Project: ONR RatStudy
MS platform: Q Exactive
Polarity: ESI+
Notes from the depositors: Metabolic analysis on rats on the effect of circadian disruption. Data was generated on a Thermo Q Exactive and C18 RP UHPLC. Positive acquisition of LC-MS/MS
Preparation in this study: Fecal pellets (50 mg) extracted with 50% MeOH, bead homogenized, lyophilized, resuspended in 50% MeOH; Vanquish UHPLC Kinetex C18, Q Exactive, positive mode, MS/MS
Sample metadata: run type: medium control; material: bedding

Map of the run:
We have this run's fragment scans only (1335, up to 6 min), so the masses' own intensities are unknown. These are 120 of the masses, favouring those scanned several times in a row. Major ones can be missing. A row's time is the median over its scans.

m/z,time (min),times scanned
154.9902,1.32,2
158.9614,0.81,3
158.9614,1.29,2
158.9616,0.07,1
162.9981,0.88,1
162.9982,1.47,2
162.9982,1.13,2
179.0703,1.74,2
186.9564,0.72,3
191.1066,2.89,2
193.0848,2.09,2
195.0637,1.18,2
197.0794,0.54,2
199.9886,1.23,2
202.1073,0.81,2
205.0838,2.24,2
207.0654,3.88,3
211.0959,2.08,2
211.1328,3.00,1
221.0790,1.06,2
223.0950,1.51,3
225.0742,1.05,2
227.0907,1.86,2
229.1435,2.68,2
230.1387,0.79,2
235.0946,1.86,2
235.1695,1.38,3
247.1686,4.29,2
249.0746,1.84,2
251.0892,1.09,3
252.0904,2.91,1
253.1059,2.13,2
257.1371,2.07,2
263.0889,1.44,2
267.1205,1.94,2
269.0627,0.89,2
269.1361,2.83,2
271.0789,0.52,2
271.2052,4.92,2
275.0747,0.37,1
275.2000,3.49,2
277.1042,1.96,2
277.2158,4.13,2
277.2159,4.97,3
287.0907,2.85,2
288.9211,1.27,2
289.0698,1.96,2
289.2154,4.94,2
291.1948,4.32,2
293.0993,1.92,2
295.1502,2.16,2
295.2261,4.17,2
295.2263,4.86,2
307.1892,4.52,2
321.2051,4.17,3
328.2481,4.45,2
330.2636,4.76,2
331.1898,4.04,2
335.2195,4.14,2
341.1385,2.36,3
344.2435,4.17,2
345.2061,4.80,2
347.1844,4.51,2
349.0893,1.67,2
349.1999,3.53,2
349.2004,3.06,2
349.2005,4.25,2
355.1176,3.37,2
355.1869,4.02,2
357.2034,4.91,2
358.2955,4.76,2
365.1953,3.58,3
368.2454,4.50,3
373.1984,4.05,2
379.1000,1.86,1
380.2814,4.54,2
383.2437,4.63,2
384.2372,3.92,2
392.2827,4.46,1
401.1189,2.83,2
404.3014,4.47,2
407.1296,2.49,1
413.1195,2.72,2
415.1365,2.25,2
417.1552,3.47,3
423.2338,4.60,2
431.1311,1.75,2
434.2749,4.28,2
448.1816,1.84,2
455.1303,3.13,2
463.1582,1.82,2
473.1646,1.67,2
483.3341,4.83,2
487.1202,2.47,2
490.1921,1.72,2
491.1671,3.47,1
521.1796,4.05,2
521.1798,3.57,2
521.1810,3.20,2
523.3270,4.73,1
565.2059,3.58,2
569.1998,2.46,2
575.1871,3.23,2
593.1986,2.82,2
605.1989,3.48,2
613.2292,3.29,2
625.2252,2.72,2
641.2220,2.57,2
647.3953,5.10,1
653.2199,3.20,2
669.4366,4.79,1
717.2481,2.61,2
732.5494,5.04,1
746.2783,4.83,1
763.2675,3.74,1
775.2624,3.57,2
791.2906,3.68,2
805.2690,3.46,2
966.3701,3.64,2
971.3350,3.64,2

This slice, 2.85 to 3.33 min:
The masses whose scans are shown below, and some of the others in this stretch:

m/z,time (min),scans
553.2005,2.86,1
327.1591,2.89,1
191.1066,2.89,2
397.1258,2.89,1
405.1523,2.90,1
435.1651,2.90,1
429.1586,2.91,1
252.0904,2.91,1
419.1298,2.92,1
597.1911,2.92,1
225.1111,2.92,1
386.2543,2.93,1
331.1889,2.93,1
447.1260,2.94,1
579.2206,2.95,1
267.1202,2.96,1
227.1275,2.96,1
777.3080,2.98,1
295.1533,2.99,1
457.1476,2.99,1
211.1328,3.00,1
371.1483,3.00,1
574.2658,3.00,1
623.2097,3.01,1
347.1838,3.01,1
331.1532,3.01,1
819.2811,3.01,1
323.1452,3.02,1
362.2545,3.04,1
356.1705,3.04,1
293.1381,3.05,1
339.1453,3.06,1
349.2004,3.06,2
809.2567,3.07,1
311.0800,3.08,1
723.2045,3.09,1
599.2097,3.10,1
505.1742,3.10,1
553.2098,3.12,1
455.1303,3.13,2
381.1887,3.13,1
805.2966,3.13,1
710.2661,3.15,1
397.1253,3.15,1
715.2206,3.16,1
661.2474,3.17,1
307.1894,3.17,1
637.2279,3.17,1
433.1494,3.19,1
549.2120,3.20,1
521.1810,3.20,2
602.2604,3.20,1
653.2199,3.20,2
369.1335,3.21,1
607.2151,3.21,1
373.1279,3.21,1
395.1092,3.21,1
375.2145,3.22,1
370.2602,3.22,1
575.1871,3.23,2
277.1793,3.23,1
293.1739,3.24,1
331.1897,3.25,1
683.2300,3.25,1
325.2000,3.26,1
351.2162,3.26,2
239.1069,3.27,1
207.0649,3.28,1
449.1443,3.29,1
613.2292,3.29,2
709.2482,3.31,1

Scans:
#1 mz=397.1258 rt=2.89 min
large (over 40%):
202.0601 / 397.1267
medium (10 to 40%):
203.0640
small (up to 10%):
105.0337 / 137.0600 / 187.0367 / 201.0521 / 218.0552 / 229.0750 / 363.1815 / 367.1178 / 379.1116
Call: C20H22NaO7+; most likely C20H22O7 as [M+Na]+. No structure assigned.
Peak assignments:
397.1267 = precursor
202.0601 = C10H11NaO3+•
201.0521 = C10H10NaO3+
187.0367 = C9H8NaO3+
137.0600 = C8H9O2+
105.0337 = C7H5O+
Possible structures for C20H22O7 [M+Na]+ (probability):
COc1cc(C(=O)C(CO)Oc2ccc(C=CCO)cc2OC)ccc1O (in silico) 0.20
something else 0.80

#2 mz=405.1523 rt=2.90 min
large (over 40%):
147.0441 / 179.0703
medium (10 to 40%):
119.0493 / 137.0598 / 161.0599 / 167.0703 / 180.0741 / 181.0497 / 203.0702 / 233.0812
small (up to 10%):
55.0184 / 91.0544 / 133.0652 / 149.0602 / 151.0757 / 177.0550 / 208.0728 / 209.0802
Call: C21H25O8+; most likely C21H24O8 as [M+H]+. No structure assigned.
Peak assignments:
233.0812 = C13H13O4+
209.0802 = C11H13O4+
203.0702 = C12H11O3+
181.0497 = C9H9O4+
179.0703 = C10H11O3+
177.0550 = C10H9O3+
167.0703 = C9H11O3+
161.0599 = C10H9O2+
151.0757 = C9H11O2+
149.0602 = C9H9O2+
147.0441 = C9H7O2+
137.0598 = C8H9O2+
133.0652 = C9H9O+
119.0493 = C8H7O+
91.0544 = C7H7+
55.0184 = C3H3O+
Possible structures for C21H24O8 [M+H]+ (probability):
COc1cc(C=CCO)ccc1OC(CO)C(=O)c1cc(OC)c(O)c(OC)c1 (in silico) 0.10
Nitidanin, COc1cc(C2Oc3cc(C=CCO)cc(OC)c3OC2CO)cc(OC)c1O 0.07
COc1cc(O)cc(C2OCC3(O)C(c4cc(OC)c(O)c(OC)c4)OCC23)c1 0.05
something else 0.78

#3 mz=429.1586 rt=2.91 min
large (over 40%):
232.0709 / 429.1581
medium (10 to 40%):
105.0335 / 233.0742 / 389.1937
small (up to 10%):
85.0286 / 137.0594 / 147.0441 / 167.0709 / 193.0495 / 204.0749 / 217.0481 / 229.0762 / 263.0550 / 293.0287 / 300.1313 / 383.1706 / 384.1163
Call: By mass alone: 85.0286 C4H5O2+. Ranked ion formulas (unconfirmed): C21H25N4O4S+, score 0.20. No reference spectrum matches.

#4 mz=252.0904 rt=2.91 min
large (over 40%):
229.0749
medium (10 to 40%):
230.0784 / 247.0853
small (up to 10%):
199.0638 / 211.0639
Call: Reads as metal adduct ion.

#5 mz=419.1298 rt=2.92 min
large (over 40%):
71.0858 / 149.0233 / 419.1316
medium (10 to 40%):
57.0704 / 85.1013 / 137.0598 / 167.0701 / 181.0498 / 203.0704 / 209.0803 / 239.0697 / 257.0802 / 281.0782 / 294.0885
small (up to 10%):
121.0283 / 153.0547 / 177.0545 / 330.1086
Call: Probably not a sample metabolite as such: calcium adduct ion, CaC16H29NO7S+.

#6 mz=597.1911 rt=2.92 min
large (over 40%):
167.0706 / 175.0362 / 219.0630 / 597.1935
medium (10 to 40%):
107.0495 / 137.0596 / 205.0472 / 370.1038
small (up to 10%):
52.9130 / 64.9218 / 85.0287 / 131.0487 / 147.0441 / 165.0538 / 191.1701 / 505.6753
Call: By mass alone: 107.0495 C7H7O+, 85.0287 C4H5O2+. Ranked ion formulas (unconfirmed): C29H34NaO12+, score 0.22. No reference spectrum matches.

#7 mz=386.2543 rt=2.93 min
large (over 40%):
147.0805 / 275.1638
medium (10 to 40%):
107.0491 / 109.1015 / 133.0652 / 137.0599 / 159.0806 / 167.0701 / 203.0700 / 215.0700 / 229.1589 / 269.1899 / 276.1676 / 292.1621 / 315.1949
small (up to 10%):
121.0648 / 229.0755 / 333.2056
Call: By mass alone: 109.1015 C8H13+. Ranked ion formulas (unconfirmed): C20H36NO6+, score 0.36. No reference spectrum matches.

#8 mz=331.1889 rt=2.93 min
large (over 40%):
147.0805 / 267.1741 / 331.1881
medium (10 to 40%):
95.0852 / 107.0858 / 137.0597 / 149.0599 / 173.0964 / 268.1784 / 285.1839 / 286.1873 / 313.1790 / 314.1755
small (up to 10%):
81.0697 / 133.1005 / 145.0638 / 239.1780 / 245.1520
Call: Ion formula probably C18H28NaO4+. Another ion of the same compound would help confirm this.
Peak assignments:
331.1881 = precursor
313.1790 = C18H26NaO3+
285.1839 = C17H26NaO2+
245.1520 = C14H22NaO2+
173.0964 = C12H13O+
149.0599 = C9H9O2+
147.0805 = C10H11O+
137.0597 = C8H9O2+
133.1005 = C10H13+
107.0858 = C8H11+
95.0852 = C7H11+
81.0697 = C6H9+

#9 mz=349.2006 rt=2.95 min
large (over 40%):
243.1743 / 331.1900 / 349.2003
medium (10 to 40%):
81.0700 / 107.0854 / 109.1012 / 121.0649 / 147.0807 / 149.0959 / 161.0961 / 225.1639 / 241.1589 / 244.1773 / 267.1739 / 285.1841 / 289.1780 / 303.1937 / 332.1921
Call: The ion is C20H29O5+.
Peak assignments:
349.2003 = precursor
331.1900 = C20H27O4+
285.1841 = C19H25O2+
267.1739 = C19H23O+
243.1743 = C17H23O+
241.1589 = C17H21O+
225.1639 = C17H21+
161.0961 = C11H13O+
149.0959 = C10H13O+
147.0807 = C10H11O+
121.0649 = C8H9O+
109.1012 = C8H13+
107.0854 = C8H11+
81.0700 = C6H9+

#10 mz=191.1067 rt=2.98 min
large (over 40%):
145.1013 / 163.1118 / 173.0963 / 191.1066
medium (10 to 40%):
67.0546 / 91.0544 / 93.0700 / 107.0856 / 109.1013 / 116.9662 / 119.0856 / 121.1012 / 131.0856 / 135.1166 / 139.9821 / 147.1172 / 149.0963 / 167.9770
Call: The ion is C12H15O2+.
Peak assignments:
191.1066 = precursor
173.0963 = C12H13O+
163.1118 = C11H15O+
149.0963 = C10H13O+
147.1172 = C11H15+
145.1013 = C11H13+
135.1166 = C10H15+
131.0856 = C10H11+
121.1012 = C9H13+
119.0856 = C9H11+
109.1013 = C8H13+
107.0856 = C8H11+
93.0700 = C7H9+
91.0544 = C7H7+
67.0546 = C5H7+

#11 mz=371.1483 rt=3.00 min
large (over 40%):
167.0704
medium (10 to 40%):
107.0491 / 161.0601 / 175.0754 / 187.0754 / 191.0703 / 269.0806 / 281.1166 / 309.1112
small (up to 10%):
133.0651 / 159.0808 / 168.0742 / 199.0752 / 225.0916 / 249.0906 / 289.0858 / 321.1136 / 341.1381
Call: Ion formula probably C21H23O6+.
Peak assignments:
341.1381 = C20H21O5+
321.1136 = C20H17O4+
309.1112 = C19H17O4+
289.0858 = C19H13O3+
281.1166 = C18H17O3+
269.0806 = C16H13O4+
249.0906 = C17H13O2+
225.0916 = C15H13O2+
199.0752 = C13H11O2+
191.0703 = C11H11O3+
187.0754 = C12H11O2+
175.0754 = C11H11O2+
167.0704 = C9H11O3+
161.0601 = C10H9O2+
159.0808 = C11H11O+
133.0651 = C9H9O+
107.0491 = C7H7O+
Possible structures for C21H24O7 [M+H-H2O]+ (probability):
Simulanol, COc1cc(C2Oc3c(OC)cc(C=CCO)cc3C2CO)cc(OC)c1O 0.20
something else 0.80

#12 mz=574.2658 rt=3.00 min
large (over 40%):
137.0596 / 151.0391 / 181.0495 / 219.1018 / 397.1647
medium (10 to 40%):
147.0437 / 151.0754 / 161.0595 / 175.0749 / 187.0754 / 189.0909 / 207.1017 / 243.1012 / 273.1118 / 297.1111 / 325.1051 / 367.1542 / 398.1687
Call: C30H40NO10+; most likely C30H36O10 as [M+NH4]+. No structure assigned. Another ion of the same compound would help confirm this.
Peak assignments:
397.1647 = C23H25O6+
367.1542 = C22H23O5+
297.1111 = C18H17O4+
273.1118 = C16H17O4+
243.1012 = C15H15O3+
219.1018 = C13H15O3+
207.1017 = C12H15O3+
189.0909 = C12H13O2+
187.0754 = C12H11O2+
181.0495 = C9H9O4+
175.0749 = C11H11O2+
161.0595 = C10H9O2+
151.0754 = C9H11O2+
151.0391 = C8H7O3+
147.0437 = C9H7O2+
137.0596 = C8H9O2+

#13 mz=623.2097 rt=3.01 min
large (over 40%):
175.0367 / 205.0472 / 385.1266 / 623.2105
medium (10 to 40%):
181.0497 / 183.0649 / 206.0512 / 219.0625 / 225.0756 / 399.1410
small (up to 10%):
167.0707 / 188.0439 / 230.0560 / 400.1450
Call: Ion formula probably C31H36NaO12+.
Peak assignments:
623.2105 = precursor
399.1410 = C20H24NaO7+
225.0756 = C11H13O5+
219.0625 = C10H12NaO4+
205.0472 = C9H10NaO4+
183.0649 = C9H11O4+
181.0497 = C9H9O4+
175.0367 = C8H8NaO3+
167.0707 = C9H11O3+

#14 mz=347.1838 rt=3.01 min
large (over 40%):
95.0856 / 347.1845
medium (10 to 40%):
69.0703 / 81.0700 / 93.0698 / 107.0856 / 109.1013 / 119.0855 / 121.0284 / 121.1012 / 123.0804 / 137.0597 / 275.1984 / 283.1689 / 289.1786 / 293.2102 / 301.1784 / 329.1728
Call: Ion formula probably C20H27O5+.
Peak assignments:
347.1845 = precursor
301.1784 = C19H25O3+
289.1786 = C18H25O3+
283.1689 = C19H23O2+
137.0597 = C8H9O2+
123.0804 = C8H11O+
121.1012 = C9H13+
121.0284 = C7H5O2+
119.0855 = C9H11+
109.1013 = C8H13+
107.0856 = C8H11+
95.0856 = C7H11+
93.0698 = C7H9+
81.0700 = C6H9+
69.0703 = C5H9+

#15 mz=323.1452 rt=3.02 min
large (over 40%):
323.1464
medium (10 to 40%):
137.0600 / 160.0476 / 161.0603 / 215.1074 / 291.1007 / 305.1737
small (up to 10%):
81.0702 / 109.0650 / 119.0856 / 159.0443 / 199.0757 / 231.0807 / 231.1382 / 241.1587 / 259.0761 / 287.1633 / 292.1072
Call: By mass alone: 119.0856 C9H11+, 109.0650 C7H9O+, 81.0702 C6H9+. No confident formula. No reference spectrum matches.

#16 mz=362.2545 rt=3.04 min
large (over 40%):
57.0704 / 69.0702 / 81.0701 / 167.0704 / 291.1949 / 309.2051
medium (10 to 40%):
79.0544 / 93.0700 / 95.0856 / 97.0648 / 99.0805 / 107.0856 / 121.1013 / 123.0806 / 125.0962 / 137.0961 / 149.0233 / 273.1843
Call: [M+NH4]+ of C18H32O6; a weak lead is delta14-9-PhytoF, CCC(O)C=CC(O)C1CC(O)C(CCCCCCCC(=O)O)O1 or something close to it.
Peak assignments:
309.2051 = C18H29O4+
291.1949 = C18H27O3+
273.1843 = C18H25O2+
167.0704 = C9H11O3+
149.0233 = C8H5O3+
137.0961 = C9H13O+
125.0962 = C8H13O+
123.0806 = C8H11O+
121.1013 = C9H13+
107.0856 = C8H11+
99.0805 = C6H11O+
97.0648 = C6H9O+
95.0856 = C7H11+
93.0700 = C7H9+
81.0701 = C6H9+
79.0544 = C6H7+
69.0702 = C5H9+
57.0704 = C4H9+

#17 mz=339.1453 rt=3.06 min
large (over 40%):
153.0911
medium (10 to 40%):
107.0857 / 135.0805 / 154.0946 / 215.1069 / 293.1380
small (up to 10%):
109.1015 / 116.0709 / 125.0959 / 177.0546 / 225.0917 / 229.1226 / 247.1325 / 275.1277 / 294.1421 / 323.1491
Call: C17H23O7+; most likely C17H22O7 as [M+H]+. No structure assigned.
Peak assignments:
293.1380 = C16H21O5+
275.1277 = C16H19O4+
247.1325 = C15H19O3+
229.1226 = C15H17O2+
225.0917 = C15H13O2+
215.1069 = C14H15O2+
177.0546 = C10H9O3+
153.0911 = C9H13O2+
135.0805 = C9H11O+
125.0959 = C8H13O+
109.1015 = C8H13+
107.0857 = C8H11+

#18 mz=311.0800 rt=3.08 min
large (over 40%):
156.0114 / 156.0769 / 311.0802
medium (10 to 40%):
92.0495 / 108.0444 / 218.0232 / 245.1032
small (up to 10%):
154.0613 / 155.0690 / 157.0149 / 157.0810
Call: Sulfadimethoxine, C12H14N4O4S, [M+H]+, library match (level 2). SMILES COc1cc(NS(=O)(=O)c2ccc(N)cc2)nc(OC)n1 Could also be Sulfadoxine (COc1ncnc(NS(=O)(=O)c2ccc(N)cc2)c1OC).
Peak assignments:
311.0802 = precursor
245.1032 = C12H13N4O2+
218.0232 = C6H8N3O4S+
156.0769 = C6H10N3O2+
156.0114 = C6H6NO2S+
154.0613 = C6H8N3O2+
108.0444 = C6H6NO+
92.0495 = C6H6N+

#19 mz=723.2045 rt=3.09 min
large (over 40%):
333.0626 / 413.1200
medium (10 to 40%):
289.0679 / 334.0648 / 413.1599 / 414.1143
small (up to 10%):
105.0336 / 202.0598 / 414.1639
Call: Ranked ion formulas (unconfirmed): C38H36NaO13+, score 0.35. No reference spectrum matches.

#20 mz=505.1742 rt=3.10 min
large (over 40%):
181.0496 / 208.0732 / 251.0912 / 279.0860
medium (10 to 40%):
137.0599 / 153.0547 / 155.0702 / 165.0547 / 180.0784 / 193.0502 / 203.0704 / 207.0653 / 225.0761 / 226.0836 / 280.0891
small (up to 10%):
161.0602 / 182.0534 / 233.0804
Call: Ion formula probably C25H29O11+.
Peak assignments:
279.0860 = C14H15O6+
251.0912 = C13H15O5+
233.0804 = C13H13O4+
226.0836 = C11H14O5+•
225.0761 = C11H13O5+
208.0732 = C11H12O4+•
207.0653 = C11H11O4+
203.0704 = C12H11O3+
193.0502 = C10H9O4+
181.0496 = C9H9O4+
180.0784 = C10H12O3+•
165.0547 = C9H9O3+
161.0602 = C10H9O2+
155.0702 = C8H11O3+
153.0547 = C8H9O3+
137.0599 = C8H9O2+

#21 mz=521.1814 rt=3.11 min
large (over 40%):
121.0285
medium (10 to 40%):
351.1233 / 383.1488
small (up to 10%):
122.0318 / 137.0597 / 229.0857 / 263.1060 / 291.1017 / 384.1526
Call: C29H29O9+; most likely C29H28O9 as [M+H]+. No structure assigned.
Peak assignments:
383.1488 = C22H23O6+
351.1233 = C21H19O5+
291.1017 = C19H15O3+
263.1060 = C18H15O2+
229.0857 = C14H13O3+
137.0597 = C8H9O2+
121.0285 = C7H5O2+

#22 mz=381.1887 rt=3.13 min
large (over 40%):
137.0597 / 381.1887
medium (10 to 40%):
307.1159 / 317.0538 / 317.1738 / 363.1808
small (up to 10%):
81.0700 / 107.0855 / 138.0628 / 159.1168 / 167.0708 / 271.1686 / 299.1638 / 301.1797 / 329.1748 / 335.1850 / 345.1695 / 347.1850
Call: Ion formula probably C20H29O7+. This spectrum alone may not be enough to confirm it.
Peak assignments:
381.1887 = precursor
363.1808 = C20H27O6+
345.1695 = C20H25O5+
335.1850 = C19H27O5+
317.1738 = C19H25O4+
307.1159 = C16H19O6+
301.1797 = C19H25O3+
299.1638 = C19H23O3+
271.1686 = C18H23O2+
167.0708 = C9H11O3+
159.1168 = C12H15+
137.0597 = C8H9O2+
107.0855 = C8H11+
81.0700 = C6H9+

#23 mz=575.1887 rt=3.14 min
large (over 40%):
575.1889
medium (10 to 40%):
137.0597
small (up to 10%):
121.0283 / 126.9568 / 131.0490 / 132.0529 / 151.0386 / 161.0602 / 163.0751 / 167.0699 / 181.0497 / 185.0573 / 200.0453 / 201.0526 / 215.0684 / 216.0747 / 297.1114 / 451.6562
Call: Ion formula probably C30H32NaO10+. Another ion of the same compound would help confirm this.
Peak assignments:
575.1889 = precursor
215.0684 = C11H12NaO3+
201.0526 = C10H10NaO3+
200.0453 = C10H9NaO3+•
185.0573 = C10H10NaO2+
181.0497 = C9H9O4+
167.0699 = C9H11O3+
163.0751 = C10H11O2+
161.0602 = C10H9O2+
151.0386 = C8H7O3+
137.0597 = C8H9O2+
131.0490 = C9H7O+
121.0283 = C7H5O2+

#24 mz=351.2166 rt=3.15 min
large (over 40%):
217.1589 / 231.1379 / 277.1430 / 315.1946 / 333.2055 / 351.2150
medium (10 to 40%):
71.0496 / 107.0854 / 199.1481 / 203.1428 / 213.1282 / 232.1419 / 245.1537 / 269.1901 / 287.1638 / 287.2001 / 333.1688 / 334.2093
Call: The ion is C20H31O5+.
Peak assignments:
351.2150 = precursor
333.2055 = C20H29O4+
315.1946 = C20H27O3+
287.2001 = C19H27O2+
287.1638 = C18H23O3+
277.1430 = C16H21O4+
269.1901 = C19H25O+
245.1537 = C16H21O2+
231.1379 = C15H19O2+
217.1589 = C15H21O+
203.1428 = C14H19O+
199.1481 = C15H19+
107.0854 = C8H11+
71.0496 = C4H7O+

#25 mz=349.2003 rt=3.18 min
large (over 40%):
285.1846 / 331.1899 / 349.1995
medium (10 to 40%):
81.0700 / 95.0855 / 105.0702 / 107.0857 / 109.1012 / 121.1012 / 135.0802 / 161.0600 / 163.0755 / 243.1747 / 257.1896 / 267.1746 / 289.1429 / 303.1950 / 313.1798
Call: The ion is C20H29O5+.
Peak assignments:
349.1995 = precursor
331.1899 = C20H27O4+
313.1798 = C20H25O3+
303.1950 = C19H27O3+
289.1429 = C17H21O4+
285.1846 = C19H25O2+
267.1746 = C19H23O+
257.1896 = C18H25O+
243.1747 = C17H23O+
163.0755 = C10H11O2+
161.0600 = C10H9O2+
135.0802 = C9H11O+
121.1012 = C9H13+
109.1012 = C8H13+
107.0857 = C8H11+
105.0702 = C8H9+
95.0855 = C7H11+
81.0700 = C6H9+

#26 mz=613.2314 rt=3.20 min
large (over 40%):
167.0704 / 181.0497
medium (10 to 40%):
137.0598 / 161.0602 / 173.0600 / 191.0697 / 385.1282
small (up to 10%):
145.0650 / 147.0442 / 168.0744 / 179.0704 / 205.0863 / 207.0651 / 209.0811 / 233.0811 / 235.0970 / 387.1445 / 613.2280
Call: Ion formula probably C32H37O12+.
Peak assignments:
613.2280 = precursor
387.1445 = C21H23O7+
385.1282 = C21H21O7+
235.0970 = C13H15O4+
233.0811 = C13H13O4+
209.0811 = C11H13O4+
207.0651 = C11H11O4+
205.0863 = C12H13O3+
191.0697 = C11H11O3+
181.0497 = C9H9O4+
179.0704 = C10H11O3+
173.0600 = C11H9O2+
167.0704 = C9H11O3+
161.0602 = C10H9O2+
147.0442 = C9H7O2+
145.0650 = C10H9O+
137.0598 = C8H9O2+

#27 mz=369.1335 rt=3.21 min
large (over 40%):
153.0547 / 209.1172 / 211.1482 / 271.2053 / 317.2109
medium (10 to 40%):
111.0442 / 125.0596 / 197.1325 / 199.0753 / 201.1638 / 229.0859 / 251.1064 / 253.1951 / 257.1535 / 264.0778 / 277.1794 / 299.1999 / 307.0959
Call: No confident formula. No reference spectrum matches.

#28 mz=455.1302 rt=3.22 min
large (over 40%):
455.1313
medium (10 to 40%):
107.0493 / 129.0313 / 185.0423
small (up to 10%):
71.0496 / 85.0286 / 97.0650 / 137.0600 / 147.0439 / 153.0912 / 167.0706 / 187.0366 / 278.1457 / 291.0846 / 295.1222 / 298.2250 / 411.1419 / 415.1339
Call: C22H24NaO9+; most likely C22H24O9 as [M+Na]+. No structure assigned.
Peak assignments:
455.1313 = precursor
411.1419 = C21H24NaO7+
291.0846 = C13H16NaO6+
187.0366 = C9H8NaO3+
185.0423 = C6H10NaO5+
167.0706 = C9H11O3+
153.0912 = C9H13O2+
147.0439 = C9H7O2+
137.0600 = C8H9O2+
129.0313 = C7H6NaO+
107.0493 = C7H7O+
97.0650 = C6H9O+
85.0286 = C4H5O2+
71.0496 = C4H7O+
Possible structures for C22H24O9 [M+Na]+ (probability):
Populoside b, O=C(C=Cc1ccc(O)cc1)OCc1ccccc1OC1OC(CO)C(O)C(O)C1O 0.38
something else 0.62

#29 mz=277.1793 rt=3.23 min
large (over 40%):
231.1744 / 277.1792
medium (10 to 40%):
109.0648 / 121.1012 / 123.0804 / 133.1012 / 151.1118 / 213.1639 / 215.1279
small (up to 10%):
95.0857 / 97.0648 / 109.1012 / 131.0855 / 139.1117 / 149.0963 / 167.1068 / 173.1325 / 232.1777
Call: The ion is C17H25O3+.
Peak assignments:
277.1792 = precursor
231.1744 = C16H23O+
213.1639 = C16H21+
173.1325 = C13H17+
167.1068 = C10H15O2+
151.1118 = C10H15O+
149.0963 = C10H13O+
139.1117 = C9H15O+
133.1012 = C10H13+
131.0855 = C10H11+
123.0804 = C8H11O+
121.1012 = C9H13+
109.1012 = C8H13+
109.0648 = C7H9O+
97.0648 = C6H9O+
95.0857 = C7H11+

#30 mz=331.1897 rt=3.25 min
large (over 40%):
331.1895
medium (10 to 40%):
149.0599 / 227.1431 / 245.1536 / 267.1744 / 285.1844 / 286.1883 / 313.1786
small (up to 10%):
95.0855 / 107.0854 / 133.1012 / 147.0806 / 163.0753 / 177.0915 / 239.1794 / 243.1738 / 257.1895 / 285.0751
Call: The ion is C20H27O4+.
Peak assignments:
331.1895 = precursor
313.1786 = C20H25O3+
285.1844 = C19H25O2+
267.1744 = C19H23O+
257.1895 = C18H25O+
245.1536 = C16H21O2+
243.1738 = C17H23O+
239.1794 = C18H23+
227.1431 = C16H19O+
177.0915 = C11H13O2+
163.0753 = C10H11O2+
149.0599 = C9H9O2+
147.0806 = C10H11O+
133.1012 = C10H13+
107.0854 = C8H11+
95.0855 = C7H11+

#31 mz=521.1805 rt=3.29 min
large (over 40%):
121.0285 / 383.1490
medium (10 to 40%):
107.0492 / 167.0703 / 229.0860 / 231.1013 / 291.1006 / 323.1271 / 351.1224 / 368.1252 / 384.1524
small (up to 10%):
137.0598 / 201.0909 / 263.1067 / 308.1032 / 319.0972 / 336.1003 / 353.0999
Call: C29H29O9+; most likely C29H28O9 as [M+H]+. No structure assigned.
Peak assignments:
383.1490 = C22H23O6+
368.1252 = C21H20O6+•
351.1224 = C21H19O5+
323.1271 = C20H19O4+
319.0972 = C20H15O4+
291.1006 = C19H15O3+
263.1067 = C18H15O2+
231.1013 = C14H15O3+
229.0860 = C14H13O3+
201.0909 = C13H13O2+
167.0703 = C9H11O3+
137.0598 = C8H9O2+
121.0285 = C7H5O2+
107.0492 = C7H7O+

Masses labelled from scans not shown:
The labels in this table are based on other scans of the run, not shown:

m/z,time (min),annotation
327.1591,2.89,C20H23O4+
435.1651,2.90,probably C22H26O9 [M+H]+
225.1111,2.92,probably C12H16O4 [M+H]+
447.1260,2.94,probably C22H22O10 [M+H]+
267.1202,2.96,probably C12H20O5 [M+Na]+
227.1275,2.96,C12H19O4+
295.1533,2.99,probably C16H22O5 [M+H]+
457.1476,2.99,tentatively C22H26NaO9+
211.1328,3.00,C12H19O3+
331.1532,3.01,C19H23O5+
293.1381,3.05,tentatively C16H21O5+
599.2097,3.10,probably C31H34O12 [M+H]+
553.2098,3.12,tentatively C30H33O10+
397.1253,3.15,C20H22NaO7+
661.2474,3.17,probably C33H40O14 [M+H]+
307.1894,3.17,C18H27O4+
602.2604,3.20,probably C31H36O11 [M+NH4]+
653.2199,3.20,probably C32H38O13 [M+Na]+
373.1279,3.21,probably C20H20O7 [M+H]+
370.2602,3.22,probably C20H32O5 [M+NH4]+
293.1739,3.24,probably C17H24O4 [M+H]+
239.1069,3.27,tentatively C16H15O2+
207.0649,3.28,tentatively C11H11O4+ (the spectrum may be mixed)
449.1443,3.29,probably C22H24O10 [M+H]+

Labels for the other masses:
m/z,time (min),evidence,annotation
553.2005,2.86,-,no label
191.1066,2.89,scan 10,C12H15O2+
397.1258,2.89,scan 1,probably C20H22O7 [M+Na]+
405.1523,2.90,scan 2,probably C21H24O8 [M+H]+
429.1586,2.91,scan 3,no label
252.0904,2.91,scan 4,probably a metal adduct ion
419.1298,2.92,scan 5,probably a calcium adduct ion
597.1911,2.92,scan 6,no label
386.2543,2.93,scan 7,no label
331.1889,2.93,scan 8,tentatively C18H28NaO4+
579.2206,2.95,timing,probably [M+Na]+ of the molecule that gives 574.2658 (C30H36O10)
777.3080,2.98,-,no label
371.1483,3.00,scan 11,tentatively C21H23O6+
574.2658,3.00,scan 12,probably C30H36O10 [M+NH4]+
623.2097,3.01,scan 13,tentatively C31H36NaO12+
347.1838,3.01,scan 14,tentatively C20H27O5+
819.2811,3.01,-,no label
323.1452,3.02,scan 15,no label
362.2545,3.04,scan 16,"tentatively delta14-9-PhytoF or an isomer, C18H32O6 [M+NH4]+"
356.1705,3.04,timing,probably [M+NH4]+ of the molecule that gives 339.1453 (C17H22O7)
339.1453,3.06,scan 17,probably C17H22O7 [M+H]+
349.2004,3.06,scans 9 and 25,C20H29O5+
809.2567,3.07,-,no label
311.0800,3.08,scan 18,"putatively Sulfadimethoxine or an isomer, C12H14N4O4S [M+H]+, often an added standard"
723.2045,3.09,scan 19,no label
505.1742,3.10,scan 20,tentatively C25H29O11+
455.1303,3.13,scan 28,probably C22H24O9 [M+Na]+
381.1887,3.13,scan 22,tentatively C20H29O7+
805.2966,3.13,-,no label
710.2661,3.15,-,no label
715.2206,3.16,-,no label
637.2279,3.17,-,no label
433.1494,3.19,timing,probably [M+H]+ of the molecule that gives 455.1303 (C22H24O9)
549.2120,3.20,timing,probably [M+H-2H2O]+ of the molecule that gives 602.2604 (C31H36O11)
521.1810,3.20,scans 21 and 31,probably C29H28O9 [M+H]+
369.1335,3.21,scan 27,no label
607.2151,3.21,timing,probably [M+Na]+ of the molecule that gives 602.2604 (C31H36O11)
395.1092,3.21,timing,probably [M+Na]+ of the molecule that gives 373.1279 (C20H20O7)
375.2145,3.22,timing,probably [M+Na]+ of the molecule that gives 370.2602 (C20H32O5)
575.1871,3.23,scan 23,tentatively C30H32NaO10+
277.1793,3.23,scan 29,C17H25O3+
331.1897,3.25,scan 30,C20H27O4+
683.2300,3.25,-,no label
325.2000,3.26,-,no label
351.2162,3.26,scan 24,C20H31O5+
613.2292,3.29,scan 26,tentatively C32H37O12+
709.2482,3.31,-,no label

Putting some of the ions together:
- At 3.00 min, 2 masses probably come from one molecule, C30H36O10: 574.2658 [M+NH4]+ and 579.2206 [M+Na]+.
- At 3.06 min, 2 masses probably come from one molecule, C17H22O7: 339.1453 [M+H]+ and 356.1705 [M+NH4]+.
- At 3.13 min, 2 masses probably come from one molecule, C22H24O9: 455.1303 [M+Na]+ and 433.1494 [M+H]+.
- At 3.20 min, 3 masses probably come from one molecule, C31H36O11: 602.2604 [M+NH4]+, 607.2151 [M+Na]+ and 549.2120 [M+H-2H2O]+.
- At 3.21 min, 2 masses probably come from one molecule, C20H20O7: 373.1279 [M+H]+ and 395.1092 [M+Na]+.
- At 3.22 min, 2 masses probably come from one molecule, C20H32O5: 370.2602 [M+NH4]+ and 375.2145 [M+Na]+.